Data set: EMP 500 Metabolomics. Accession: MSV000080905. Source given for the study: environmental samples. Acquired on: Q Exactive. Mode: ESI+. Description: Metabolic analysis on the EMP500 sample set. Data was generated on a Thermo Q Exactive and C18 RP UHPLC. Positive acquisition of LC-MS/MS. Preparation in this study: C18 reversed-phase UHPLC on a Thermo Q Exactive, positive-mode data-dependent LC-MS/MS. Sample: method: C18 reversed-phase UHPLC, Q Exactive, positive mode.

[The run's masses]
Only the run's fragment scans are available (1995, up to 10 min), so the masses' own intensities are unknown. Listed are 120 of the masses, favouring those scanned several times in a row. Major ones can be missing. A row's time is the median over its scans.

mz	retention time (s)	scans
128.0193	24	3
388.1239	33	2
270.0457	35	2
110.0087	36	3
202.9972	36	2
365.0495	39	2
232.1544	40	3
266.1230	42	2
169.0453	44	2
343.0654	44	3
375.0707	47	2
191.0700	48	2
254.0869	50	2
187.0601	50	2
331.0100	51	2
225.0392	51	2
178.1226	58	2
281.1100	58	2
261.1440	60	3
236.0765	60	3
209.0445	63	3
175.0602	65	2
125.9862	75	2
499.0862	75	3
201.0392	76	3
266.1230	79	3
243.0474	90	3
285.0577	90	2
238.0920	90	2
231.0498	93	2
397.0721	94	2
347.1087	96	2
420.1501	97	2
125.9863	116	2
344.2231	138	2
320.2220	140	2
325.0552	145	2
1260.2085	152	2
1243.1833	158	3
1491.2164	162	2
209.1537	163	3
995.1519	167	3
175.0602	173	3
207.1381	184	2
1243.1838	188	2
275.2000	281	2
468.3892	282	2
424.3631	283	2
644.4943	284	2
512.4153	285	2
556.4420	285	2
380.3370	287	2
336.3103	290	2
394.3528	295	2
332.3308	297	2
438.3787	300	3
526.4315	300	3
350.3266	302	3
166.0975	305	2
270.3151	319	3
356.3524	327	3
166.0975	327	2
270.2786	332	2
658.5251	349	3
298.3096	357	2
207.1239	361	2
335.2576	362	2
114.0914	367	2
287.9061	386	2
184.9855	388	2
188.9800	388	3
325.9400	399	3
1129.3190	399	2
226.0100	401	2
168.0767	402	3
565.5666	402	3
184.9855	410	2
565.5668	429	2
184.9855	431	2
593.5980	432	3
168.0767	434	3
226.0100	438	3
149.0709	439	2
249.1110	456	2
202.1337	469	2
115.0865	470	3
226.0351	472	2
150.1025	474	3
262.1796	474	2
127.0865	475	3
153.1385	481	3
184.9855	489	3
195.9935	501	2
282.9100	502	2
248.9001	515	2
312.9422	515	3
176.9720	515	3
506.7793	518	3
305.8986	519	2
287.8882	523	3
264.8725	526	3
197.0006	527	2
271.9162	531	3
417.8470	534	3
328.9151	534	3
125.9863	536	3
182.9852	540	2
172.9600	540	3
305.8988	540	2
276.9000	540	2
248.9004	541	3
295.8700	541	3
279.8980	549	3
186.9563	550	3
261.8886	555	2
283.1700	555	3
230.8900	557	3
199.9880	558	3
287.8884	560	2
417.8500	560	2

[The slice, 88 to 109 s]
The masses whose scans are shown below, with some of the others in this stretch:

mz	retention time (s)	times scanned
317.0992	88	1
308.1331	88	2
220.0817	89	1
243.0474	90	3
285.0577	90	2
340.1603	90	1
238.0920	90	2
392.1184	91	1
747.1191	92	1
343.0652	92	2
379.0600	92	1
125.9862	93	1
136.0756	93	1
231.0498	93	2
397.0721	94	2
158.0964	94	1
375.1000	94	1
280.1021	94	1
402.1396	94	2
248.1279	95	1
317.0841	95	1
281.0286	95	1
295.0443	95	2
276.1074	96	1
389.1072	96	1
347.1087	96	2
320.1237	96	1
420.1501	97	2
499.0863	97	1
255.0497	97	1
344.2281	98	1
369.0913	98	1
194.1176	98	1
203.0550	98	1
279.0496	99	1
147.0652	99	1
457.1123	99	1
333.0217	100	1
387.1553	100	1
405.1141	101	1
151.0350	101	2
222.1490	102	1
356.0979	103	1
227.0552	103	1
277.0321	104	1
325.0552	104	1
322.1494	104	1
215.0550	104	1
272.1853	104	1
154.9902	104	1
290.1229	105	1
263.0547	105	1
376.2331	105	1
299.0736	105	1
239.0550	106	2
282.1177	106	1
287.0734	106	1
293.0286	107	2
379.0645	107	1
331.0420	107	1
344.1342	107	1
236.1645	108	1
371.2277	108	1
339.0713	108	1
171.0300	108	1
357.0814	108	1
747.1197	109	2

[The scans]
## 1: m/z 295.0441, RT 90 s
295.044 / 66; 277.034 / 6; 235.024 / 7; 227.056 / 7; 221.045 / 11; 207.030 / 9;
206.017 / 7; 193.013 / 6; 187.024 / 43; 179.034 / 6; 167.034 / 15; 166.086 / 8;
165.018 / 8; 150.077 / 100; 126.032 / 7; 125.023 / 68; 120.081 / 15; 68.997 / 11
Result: Precursor loses C2H2O3 to 221.045. Formula: undetermined. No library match.

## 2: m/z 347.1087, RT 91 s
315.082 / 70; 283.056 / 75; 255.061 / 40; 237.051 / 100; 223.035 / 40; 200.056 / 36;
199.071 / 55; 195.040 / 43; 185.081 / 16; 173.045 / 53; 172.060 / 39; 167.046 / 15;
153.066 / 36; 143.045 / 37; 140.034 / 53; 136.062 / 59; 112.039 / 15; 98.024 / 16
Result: Precursor loses CH4O to 315.082, C6H12O6 to 167.046. Tentative formulas, best first: C13H19N2O9+ 0.58. If right, neutral C13H18N2O9, [M+H]+. Under C13H19N2O9+: fragment formulas: 315.082 C12H15N2O8+, 283.056 C11H11N2O7+, 255.061 C10H11N2O6+, 237.051 C10H9N2O5+, 200.056 C8H10NO5+, 199.071 C8H11N2O4+, 195.040 C8H7N2O4+, 185.081 C9H13O4+, 173.045 C7H9O5+, 172.060 C7H10NO4+, 167.046 C7H7N2O3+, 153.066 C7H9N2O2+, 143.045 C5H7N2O3+, 140.034 C6H6NO3+, 112.039 C5H6NO2+, 98.024 C4H4NO2+. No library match.

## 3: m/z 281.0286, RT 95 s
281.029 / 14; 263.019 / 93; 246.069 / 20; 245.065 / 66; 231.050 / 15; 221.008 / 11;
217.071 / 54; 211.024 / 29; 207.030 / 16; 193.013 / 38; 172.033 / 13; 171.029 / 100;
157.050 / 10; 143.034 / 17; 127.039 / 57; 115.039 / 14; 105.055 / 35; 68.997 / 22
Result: Best ion formula, uncertain: C12H9O8+.

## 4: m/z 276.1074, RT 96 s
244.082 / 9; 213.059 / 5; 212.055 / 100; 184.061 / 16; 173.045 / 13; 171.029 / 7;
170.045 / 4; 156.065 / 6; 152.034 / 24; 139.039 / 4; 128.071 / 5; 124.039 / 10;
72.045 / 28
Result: Likely formula C11H17NO7 ([M+H]+, ion C11H18NO7+). Confidence 0.96.
Peak assignments:
  72.045 = C3H6NO+
  124.039 = C6H6NO2+
  128.071 = C6H10NO2+
  139.039 = C7H7O3+
  156.065 = C7H10NO3+
  170.045 = C7H8NO4+
  171.029 = C7H7O5+
  173.045 = C7H9O5+
  184.061 = C8H10NO4+
  212.055 = C9H10NO5+
  244.082 = C10H14NO6+

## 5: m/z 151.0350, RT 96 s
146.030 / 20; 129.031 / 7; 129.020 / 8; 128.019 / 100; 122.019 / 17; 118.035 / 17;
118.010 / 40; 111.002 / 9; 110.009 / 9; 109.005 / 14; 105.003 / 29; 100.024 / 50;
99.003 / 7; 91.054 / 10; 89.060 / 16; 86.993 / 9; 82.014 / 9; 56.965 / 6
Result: Reads as magnesium adduct ion (MgC5H7N2O2+). Confidence 0.69.

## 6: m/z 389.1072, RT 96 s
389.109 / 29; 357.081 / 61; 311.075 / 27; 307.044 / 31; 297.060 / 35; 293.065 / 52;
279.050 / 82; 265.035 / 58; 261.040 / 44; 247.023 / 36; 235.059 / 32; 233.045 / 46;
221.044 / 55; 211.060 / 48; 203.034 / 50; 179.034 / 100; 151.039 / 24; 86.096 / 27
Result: Precursor loses CH4O to 357.081. Low-mass fragments fit 86.096 C5H12N+. Often a marker: 86.096 (leucine or isoleucine immonium); isomers are possible. Formula: undetermined. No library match.

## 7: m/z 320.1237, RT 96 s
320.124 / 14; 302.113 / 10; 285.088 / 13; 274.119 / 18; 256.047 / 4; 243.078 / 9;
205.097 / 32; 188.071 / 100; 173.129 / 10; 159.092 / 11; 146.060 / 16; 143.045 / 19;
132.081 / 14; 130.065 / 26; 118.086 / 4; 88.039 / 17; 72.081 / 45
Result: Tentatively aspartyltryptophan, NC(CC(=O)O)C(=O)NC(Cc1c[nH]c2ccccc12)C(=O)O or a related isomer (C15H17N3O5, [M+H]+). Confidence 0.70. Likely class: Carboxylic acids and derivatives.
Peak assignments:
  72.081 = C4H10N+
  88.039 = C3H6NO2+
  118.086 = C5H12NO2+
  130.065 = C9H8N+
  132.081 = C9H10N+
  143.045 = C5H7N2O3+
  146.060 = C9H8NO+
  159.092 = C10H11N2+
  188.071 = C11H10NO2+
  205.097 = C11H13N2O2+
  243.078 = C13H11N2O3+
  274.119 = C14H16N3O3+
  285.088 = C15H13N2O4+
  302.113 = C15H16N3O4+
  320.124 = C15H18N3O5+ (precursor)

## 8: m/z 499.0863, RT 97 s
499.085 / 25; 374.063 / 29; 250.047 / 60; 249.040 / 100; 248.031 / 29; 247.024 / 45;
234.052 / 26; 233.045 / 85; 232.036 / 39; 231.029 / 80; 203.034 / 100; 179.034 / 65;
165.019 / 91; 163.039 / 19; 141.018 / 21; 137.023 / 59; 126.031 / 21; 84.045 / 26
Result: Composition C24H19O12+; not identified further. Confidence 1.00. Likely class: Tannins.
Peak assignments:
  126.031 = C6H6O3+•
  137.023 = C7H5O3+
  141.018 = C6H5O4+
  163.039 = C9H7O3+
  165.019 = C8H5O4+
  179.034 = C9H7O4+
  203.034 = C11H7O4+
  231.029 = C12H7O5+
  232.036 = C12H8O5+•
  233.045 = C12H9O5+
  234.052 = C12H10O5+•
  247.024 = C12H7O6+
  248.031 = C12H8O6+•
  249.040 = C12H9O6+
  250.047 = C12H10O6+•
  374.063 = C18H14O9+•
  499.085 = C24H19O12+ (precursor)

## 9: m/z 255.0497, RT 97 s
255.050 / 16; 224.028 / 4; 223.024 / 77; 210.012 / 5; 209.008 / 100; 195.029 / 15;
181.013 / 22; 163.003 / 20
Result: Likely formula C11H10O7 ([M+H]+, ion C11H11O7+). Confidence 0.94.
Candidates for C11H10O7 [M+H]+, with the chance of each:
  COC(=O)c1cc(=O)c(O)cc(O)c1C(=O)OC (in silico): 9%
  COC(=O)C1=C(C(=O)OC)C(=O)C(OC)=CC1=O: 6%
  trimethyl 5-oxocyclopenta-1,3-diene-1,2,4-tricarboxylate, COC(=O)C1=CC(C(=O)OC)=C(C(=O)OC)C1=O: 4%
  other: 81%
Peak assignments:
  181.013 = C8H5O5+
  195.029 = C9H7O5+
  209.008 = C9H5O6+
  223.024 = C10H7O6+
  255.050 = C11H11O7+ (precursor)

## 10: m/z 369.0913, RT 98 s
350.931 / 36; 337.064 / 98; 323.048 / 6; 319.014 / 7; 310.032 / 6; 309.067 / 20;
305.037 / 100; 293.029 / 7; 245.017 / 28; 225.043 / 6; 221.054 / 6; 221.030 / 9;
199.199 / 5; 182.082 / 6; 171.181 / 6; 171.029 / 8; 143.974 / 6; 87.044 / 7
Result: Low-mass fragments fit 87.044 C4H7O2+. Formula: undetermined. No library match.

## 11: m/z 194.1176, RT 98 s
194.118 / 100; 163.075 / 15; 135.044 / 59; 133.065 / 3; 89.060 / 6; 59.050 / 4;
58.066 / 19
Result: Likely formula C11H16NO2 ([M]+, ion C11H16NO2+). Confidence 0.84.
Candidates for C11H16NO2 [M]+, with the chance of each:
  (4-carboxyphenyl)methyl-trimethylazanium, C[N+](C)(C)Cc1ccc(C(=O)O)cc1: 57%
  (3-carboxyphenyl)methyl-trimethylazanium, C[N+](C)(C)Cc1cccc(C(=O)O)c1: 6%
  other: 37%
Peak assignments:
  58.066 = C3H8N+
  59.050 = C3H7O+
  133.065 = C9H9O+
  135.044 = C8H7O2+
  163.075 = C10H11O2+
  194.118 = C11H16NO2+ (precursor)

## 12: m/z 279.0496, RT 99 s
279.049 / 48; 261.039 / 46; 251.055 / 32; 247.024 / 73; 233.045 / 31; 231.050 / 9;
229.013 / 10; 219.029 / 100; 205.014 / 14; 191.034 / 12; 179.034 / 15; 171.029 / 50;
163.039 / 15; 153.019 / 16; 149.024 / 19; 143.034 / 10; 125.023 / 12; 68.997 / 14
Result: Composition C13H11O7+; not identified further. Confidence 0.99.
Peak assignments:
  68.997 = C3HO2+
  125.023 = C6H5O3+
  143.034 = C6H7O4+
  149.024 = C8H5O3+
  153.019 = C7H5O4+
  163.039 = C9H7O3+
  171.029 = C7H7O5+
  179.034 = C9H7O4+
  191.034 = C10H7O4+
  219.029 = C11H7O5+
  233.045 = C12H9O5+
  247.024 = C12H7O6+
  251.055 = C12H11O6+
  261.039 = C13H9O6+
  279.049 = C13H11O7+ (precursor)

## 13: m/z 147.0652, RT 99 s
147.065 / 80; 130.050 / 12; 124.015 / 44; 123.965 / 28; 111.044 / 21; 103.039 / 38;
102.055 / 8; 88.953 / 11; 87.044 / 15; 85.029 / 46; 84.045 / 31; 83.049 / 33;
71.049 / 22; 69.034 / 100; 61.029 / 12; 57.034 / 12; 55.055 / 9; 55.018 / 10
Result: Composition C6H11O4+; not identified further. Confidence 1.00.
Candidates, with the chance of each:
  Isosorbide, OC1COC2C(O)COC12 as [M+H]+: 21%
  1,5-anhydro-glucitol, OCC1OCC(O)C(O)C1O as [M+H-H2O]+: 8%
  Arabino-2-deoxyhexose, OCC1OC(O)CC(O)C1O as [M+H-H2O]+: 7%
  2-[(1R)-1,2-dihydroxyethyl]oxolane-3,4-diol, OCC(O)C1OCC(O)C1O as [M+H-H2O]+: 5%
  5-[(1R)-1,2-dihydroxyethyl]oxolane-2,4-diol, OCC(O)C1OC(O)CC1O as [M+H-H2O]+: 3%
  other: 56%
Peak assignments:
  55.018 = C3H3O+
  55.055 = C4H7+
  57.034 = C3H5O+
  61.029 = C2H5O2+
  69.034 = C4H5O+
  71.049 = C4H7O+
  83.049 = C5H7O+
  85.029 = C4H5O2+
  87.044 = C4H7O2+
  103.039 = C4H7O3+
  111.044 = C6H7O2+
  147.065 = C6H11O4+ (precursor)

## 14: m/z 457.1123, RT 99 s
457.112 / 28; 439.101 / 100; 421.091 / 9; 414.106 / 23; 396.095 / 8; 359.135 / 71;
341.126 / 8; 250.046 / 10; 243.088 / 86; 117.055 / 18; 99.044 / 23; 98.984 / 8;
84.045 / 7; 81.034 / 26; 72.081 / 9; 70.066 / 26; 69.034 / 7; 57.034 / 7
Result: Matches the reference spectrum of flavin mononucleotide. Formula C17H21N4O9P, ion [M+H]+, structure Cc1cc2nc3c(=O)[nH]c(=O)nc-3n(CC(O)C(O)C(O)COP(=O)(O)O)c2cc1C. (Nucleosides, nucleotides, and analogues > Flavin nucleotides).
Peak assignments:
  57.034 = C3H5O+
  69.034 = C4H5O+
  70.066 = C4H8N+
  72.081 = C4H10N+
  81.034 = C5H5O+
  98.984 = H4O4P+
  99.044 = C5H7O2+
  117.055 = C5H9O3+
  341.126 = C15H22N2O5P+
  359.135 = C17H19N4O5+
  396.095 = C16H19N3O7P+
  414.106 = C16H21N3O8P+
  421.091 = C17H18N4O7P+
  439.101 = C17H20N4O8P+
  457.112 = C17H22N4O9P+ (precursor)

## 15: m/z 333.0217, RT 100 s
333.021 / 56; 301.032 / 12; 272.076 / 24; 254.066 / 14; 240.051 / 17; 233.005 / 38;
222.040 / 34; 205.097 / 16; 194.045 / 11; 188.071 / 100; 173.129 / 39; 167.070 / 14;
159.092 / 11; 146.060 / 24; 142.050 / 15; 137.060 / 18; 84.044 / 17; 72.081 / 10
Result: Best ion formula, uncertain: C13H10NaO9+. Another ion of the same compound would help confirm this. Some main peaks are unassigned, so the spectrum may be mixed.

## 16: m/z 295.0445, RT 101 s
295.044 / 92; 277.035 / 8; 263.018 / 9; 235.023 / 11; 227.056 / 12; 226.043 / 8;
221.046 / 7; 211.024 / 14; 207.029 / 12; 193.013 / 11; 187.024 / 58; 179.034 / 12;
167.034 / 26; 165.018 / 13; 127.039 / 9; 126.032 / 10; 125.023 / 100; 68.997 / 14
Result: Likely formula C13H10O8 ([M+H]+, ion C13H11O8+). Confidence 0.94.
Peak assignments:
  68.997 = C3HO2+
  125.023 = C6H5O3+
  126.032 = C6H6O3+•
  127.039 = C6H7O3+
  165.018 = C8H5O4+
  167.034 = C8H7O4+
  179.034 = C9H7O4+
  187.024 = C7H7O6+
  193.013 = C9H5O5+
  207.029 = C10H7O5+
  211.024 = C9H7O6+
  221.046 = C11H9O5+
  235.023 = C11H7O6+
  263.018 = C12H7O7+
  277.035 = C13H9O7+
  295.044 = C13H11O8+ (precursor)

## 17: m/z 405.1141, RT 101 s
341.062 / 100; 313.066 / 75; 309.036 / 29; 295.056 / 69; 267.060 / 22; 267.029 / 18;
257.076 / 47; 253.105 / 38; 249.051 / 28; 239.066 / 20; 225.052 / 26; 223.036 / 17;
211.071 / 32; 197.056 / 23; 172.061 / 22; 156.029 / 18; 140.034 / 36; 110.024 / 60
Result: Precursor loses C6H12O6 to 225.052. Low-mass fragments fit 140.034 C6H6NO3+, 110.024 C5H4NO2+. Formula: undetermined. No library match.

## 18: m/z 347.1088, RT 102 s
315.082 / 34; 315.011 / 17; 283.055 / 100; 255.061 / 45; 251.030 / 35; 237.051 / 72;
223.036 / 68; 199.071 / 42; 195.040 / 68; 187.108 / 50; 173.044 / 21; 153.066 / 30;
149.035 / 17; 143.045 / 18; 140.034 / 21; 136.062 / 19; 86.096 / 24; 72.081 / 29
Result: Precursor loses CH4O to 315.082. Low-mass fragments fit 143.045 C5H7N2O3+, 140.034 C6H6NO3+, 86.096 C5H12N+, 72.081 C4H10N+. Often a marker: 86.096 (leucine or isoleucine immonium); isomers are possible. Tentative formulas, best first: C13H19N2O9+ 0.35. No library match.

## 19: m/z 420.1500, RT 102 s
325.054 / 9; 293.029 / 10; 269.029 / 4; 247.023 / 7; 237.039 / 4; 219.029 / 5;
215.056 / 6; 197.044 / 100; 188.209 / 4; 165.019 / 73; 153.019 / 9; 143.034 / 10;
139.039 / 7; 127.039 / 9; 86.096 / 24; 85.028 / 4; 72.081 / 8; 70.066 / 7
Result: Low-mass fragments fit 86.096 C5H12N+, 72.081 C4H10N+, 70.066 C4H8N+. Often a marker: 86.096 (leucine or isoleucine immonium); isomers are possible. Formula: undetermined. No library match.

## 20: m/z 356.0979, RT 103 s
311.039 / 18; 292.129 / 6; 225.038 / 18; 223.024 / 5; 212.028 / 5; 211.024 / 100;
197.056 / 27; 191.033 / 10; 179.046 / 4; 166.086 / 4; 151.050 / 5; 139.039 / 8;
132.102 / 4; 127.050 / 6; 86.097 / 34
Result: Best ion formula, uncertain: C15H18NO9+. Confidence 0.59.
Peak assignments:
  86.097 = C5H12N+
  139.039 = C7H7O3+
  166.086 = C9H12NO2+
  191.033 = C10H7O4+
  211.024 = C9H7O6+
  223.024 = C10H7O6+
  225.038 = C10H9O6+
  311.039 = C13H11O9+

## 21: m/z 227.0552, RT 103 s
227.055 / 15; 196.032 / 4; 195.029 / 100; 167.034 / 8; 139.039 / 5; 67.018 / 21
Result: Composition C10H11O6+; not identified further. Confidence 0.99.
Peak assignments:
  67.018 = C4H3O+
  139.039 = C7H7O3+
  167.034 = C8H7O4+
  195.029 = C9H7O5+
  227.055 = C10H11O6+ (precursor)

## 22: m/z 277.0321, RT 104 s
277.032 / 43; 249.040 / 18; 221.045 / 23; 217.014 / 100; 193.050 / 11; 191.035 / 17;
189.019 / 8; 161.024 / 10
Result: Tentative formulas, best first: C11H10NaO7+ 0.18. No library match.

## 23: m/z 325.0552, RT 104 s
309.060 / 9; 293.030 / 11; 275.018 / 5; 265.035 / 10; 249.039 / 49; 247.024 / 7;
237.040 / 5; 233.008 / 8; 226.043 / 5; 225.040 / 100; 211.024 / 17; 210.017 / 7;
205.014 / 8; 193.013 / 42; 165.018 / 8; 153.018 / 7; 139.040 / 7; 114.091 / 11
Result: Composition C14H13O9+; not identified further. Confidence 0.93.
Peak assignments:
  139.040 = C7H7O3+
  153.018 = C7H5O4+
  165.018 = C8H5O4+
  193.013 = C9H5O5+
  211.024 = C9H7O6+
  225.040 = C10H9O6+
  237.040 = C11H9O6+
  247.024 = C12H7O6+
  249.039 = C12H9O6+
  265.035 = C12H9O7+
  275.018 = C13H7O7+
  293.030 = C13H9O8+

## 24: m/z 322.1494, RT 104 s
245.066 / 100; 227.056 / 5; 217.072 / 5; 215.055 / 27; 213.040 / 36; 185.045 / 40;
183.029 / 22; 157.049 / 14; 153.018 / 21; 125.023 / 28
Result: Likely formula C13H20O8 ([M+NH4]+, ion C13H24NO8+). Confidence 0.96.
Peak assignments:
  125.023 = C6H5O3+
  153.018 = C7H5O4+
  157.049 = C7H9O4+
  217.072 = C9H13O6+
  227.056 = C10H11O6+
  245.066 = C10H13O7+

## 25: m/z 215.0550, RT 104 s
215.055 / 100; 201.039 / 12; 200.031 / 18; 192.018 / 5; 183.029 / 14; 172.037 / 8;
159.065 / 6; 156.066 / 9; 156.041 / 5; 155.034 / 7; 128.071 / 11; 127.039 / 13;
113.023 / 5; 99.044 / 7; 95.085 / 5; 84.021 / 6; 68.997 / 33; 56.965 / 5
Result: Likely formula C9H10O6 ([M+H]+, ion C9H11O6+). Confidence 0.97.
Peak assignments:
  68.997 = C3HO2+
  99.044 = C5H7O2+
  113.023 = C5H5O3+
  127.039 = C6H7O3+
  155.034 = C7H7O4+
  156.041 = C7H8O4+•
  159.065 = C7H11O4+
  172.037 = C7H8O5+•
  183.029 = C8H7O5+
  200.031 = C8H8O6+•
  201.039 = C8H9O6+
  215.055 = C9H11O6+ (precursor)

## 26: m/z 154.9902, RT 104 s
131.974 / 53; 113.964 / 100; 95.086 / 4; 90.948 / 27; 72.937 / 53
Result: Reads as inorganic or metal-containing ion. Confidence 0.80.

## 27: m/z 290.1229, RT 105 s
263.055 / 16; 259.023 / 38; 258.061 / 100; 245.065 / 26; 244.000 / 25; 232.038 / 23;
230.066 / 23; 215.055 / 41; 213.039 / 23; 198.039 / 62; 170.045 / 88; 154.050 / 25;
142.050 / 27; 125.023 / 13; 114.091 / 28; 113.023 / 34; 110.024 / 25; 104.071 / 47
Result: Precursor loses C2H7N to 245.065, C6H8O6 to 114.091. Low-mass fragments fit 142.050 C6H8NO3+, 113.023 C5H5O3+, 110.024 C5H4NO2+, 104.071 C4H10NO2+. Formula: undetermined. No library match.

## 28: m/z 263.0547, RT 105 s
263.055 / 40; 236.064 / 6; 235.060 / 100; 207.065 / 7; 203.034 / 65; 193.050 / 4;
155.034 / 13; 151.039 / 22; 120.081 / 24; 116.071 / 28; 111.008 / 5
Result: Precursor loses CO to 235.060, C2H4O2 to 203.034. Low-mass fragments fit 116.071 C5H10NO2+. Formula: undetermined. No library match.

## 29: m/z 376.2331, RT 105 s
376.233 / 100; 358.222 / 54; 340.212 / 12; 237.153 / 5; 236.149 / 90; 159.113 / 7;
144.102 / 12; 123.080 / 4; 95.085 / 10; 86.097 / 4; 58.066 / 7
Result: Tentatively the lipid LDGTS 8:1;O (C18H33NO7, [M+H]+). Confidence 0.64.
Peak assignments:
  58.066 = C3H8N+
  86.097 = C5H12N+
  95.085 = C7H11+
  123.080 = C8H11O+
  144.102 = C7H14NO2+
  236.149 = C10H22NO5+
  340.212 = C18H30NO5+
  358.222 = C18H32NO6+
  376.233 = C18H34NO7+ (precursor)

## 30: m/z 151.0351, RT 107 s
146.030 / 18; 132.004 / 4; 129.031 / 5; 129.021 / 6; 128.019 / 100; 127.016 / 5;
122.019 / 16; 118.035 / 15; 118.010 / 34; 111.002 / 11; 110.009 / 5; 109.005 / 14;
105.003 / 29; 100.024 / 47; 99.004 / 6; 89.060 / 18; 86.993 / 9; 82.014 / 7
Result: Reads as magnesium adduct ion (MgC5H7N2O2+). Confidence 0.69.

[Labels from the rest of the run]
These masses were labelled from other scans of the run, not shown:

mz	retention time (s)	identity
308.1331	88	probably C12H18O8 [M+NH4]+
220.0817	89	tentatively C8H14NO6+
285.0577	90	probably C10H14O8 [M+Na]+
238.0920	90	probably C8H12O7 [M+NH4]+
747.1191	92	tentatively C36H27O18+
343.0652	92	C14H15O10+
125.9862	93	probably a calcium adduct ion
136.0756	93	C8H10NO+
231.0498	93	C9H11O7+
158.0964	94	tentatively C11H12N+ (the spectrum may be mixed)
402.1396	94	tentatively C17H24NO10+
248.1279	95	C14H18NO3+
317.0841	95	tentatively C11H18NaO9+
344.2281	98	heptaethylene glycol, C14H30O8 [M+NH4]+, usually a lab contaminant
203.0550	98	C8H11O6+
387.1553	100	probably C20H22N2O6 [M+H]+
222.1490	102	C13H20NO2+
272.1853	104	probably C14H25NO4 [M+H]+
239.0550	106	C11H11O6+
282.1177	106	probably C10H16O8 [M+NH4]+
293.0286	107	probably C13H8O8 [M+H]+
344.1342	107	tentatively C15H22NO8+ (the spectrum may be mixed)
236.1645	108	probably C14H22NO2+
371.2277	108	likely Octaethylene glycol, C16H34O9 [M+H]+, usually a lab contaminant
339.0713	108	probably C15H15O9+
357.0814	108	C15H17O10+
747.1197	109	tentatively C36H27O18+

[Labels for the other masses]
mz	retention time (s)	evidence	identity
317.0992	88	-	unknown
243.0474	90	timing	probably [M+Na]+ of the molecule that gives 238.0920 (C8H12O7)
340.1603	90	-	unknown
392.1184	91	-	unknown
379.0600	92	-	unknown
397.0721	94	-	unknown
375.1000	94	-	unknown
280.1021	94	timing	probably [M+NH4]+ of the molecule that gives 285.0577 (C10H14O8)
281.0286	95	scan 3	tentatively C12H9O8+
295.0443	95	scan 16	probably C13H10O8 [M+H]+
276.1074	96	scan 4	probably C11H17NO7 [M+H]+
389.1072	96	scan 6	unknown
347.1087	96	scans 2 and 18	unknown
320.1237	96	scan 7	tentatively aspartyltryptophan or an isomer, C15H17N3O5 [M+H]+
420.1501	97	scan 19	unknown
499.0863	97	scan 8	C24H19O12+
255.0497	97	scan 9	probably C11H10O7 [M+H]+
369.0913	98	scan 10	unknown
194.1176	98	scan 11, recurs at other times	probably C11H16NO2 [M]+ (perhaps background, or a peak's tail)
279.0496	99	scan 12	C13H11O7+
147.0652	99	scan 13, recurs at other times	C6H11O4+ (perhaps background, or a peak's tail)
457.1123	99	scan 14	putatively flavin mononucleotide, C17H21N4O9P [M+H]+
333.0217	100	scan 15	tentatively C13H10NaO9+ (the spectrum may be mixed)
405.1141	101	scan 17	unknown
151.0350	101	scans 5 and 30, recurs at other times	probably a magnesium adduct ion (perhaps background, or a peak's tail)
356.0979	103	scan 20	tentatively C15H18NO9+
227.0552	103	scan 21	C10H11O6+
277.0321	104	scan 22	unknown
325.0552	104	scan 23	C14H13O9+
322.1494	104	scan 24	probably C13H20O8 [M+NH4]+
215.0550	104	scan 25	probably C9H10O6 [M+H]+
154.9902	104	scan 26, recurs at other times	probably an inorganic or metal-containing ion (perhaps background, or a peak's tail)
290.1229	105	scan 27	unknown
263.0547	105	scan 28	unknown
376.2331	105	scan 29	tentatively LDGTS 8:1;O, C18H33NO7 [M+H]+
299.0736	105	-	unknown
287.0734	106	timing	probably [M+Na]+ of the molecule that gives 282.1177 (C10H16O8)
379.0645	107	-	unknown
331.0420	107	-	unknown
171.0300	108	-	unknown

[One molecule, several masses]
- At 90 s, 2 masses probably come from one molecule, C10H14O8: 285.0577 [M+Na]+ and 280.1021 [M+NH4]+.
- At 90 s, 2 masses probably come from one molecule, C8H12O7: 238.0920 [M+NH4]+ and 243.0474 [M+Na]+.
- At 106 s, 2 masses probably come from one molecule, C10H16O8: 282.1177 [M+NH4]+ and 287.0734 [M+Na]+.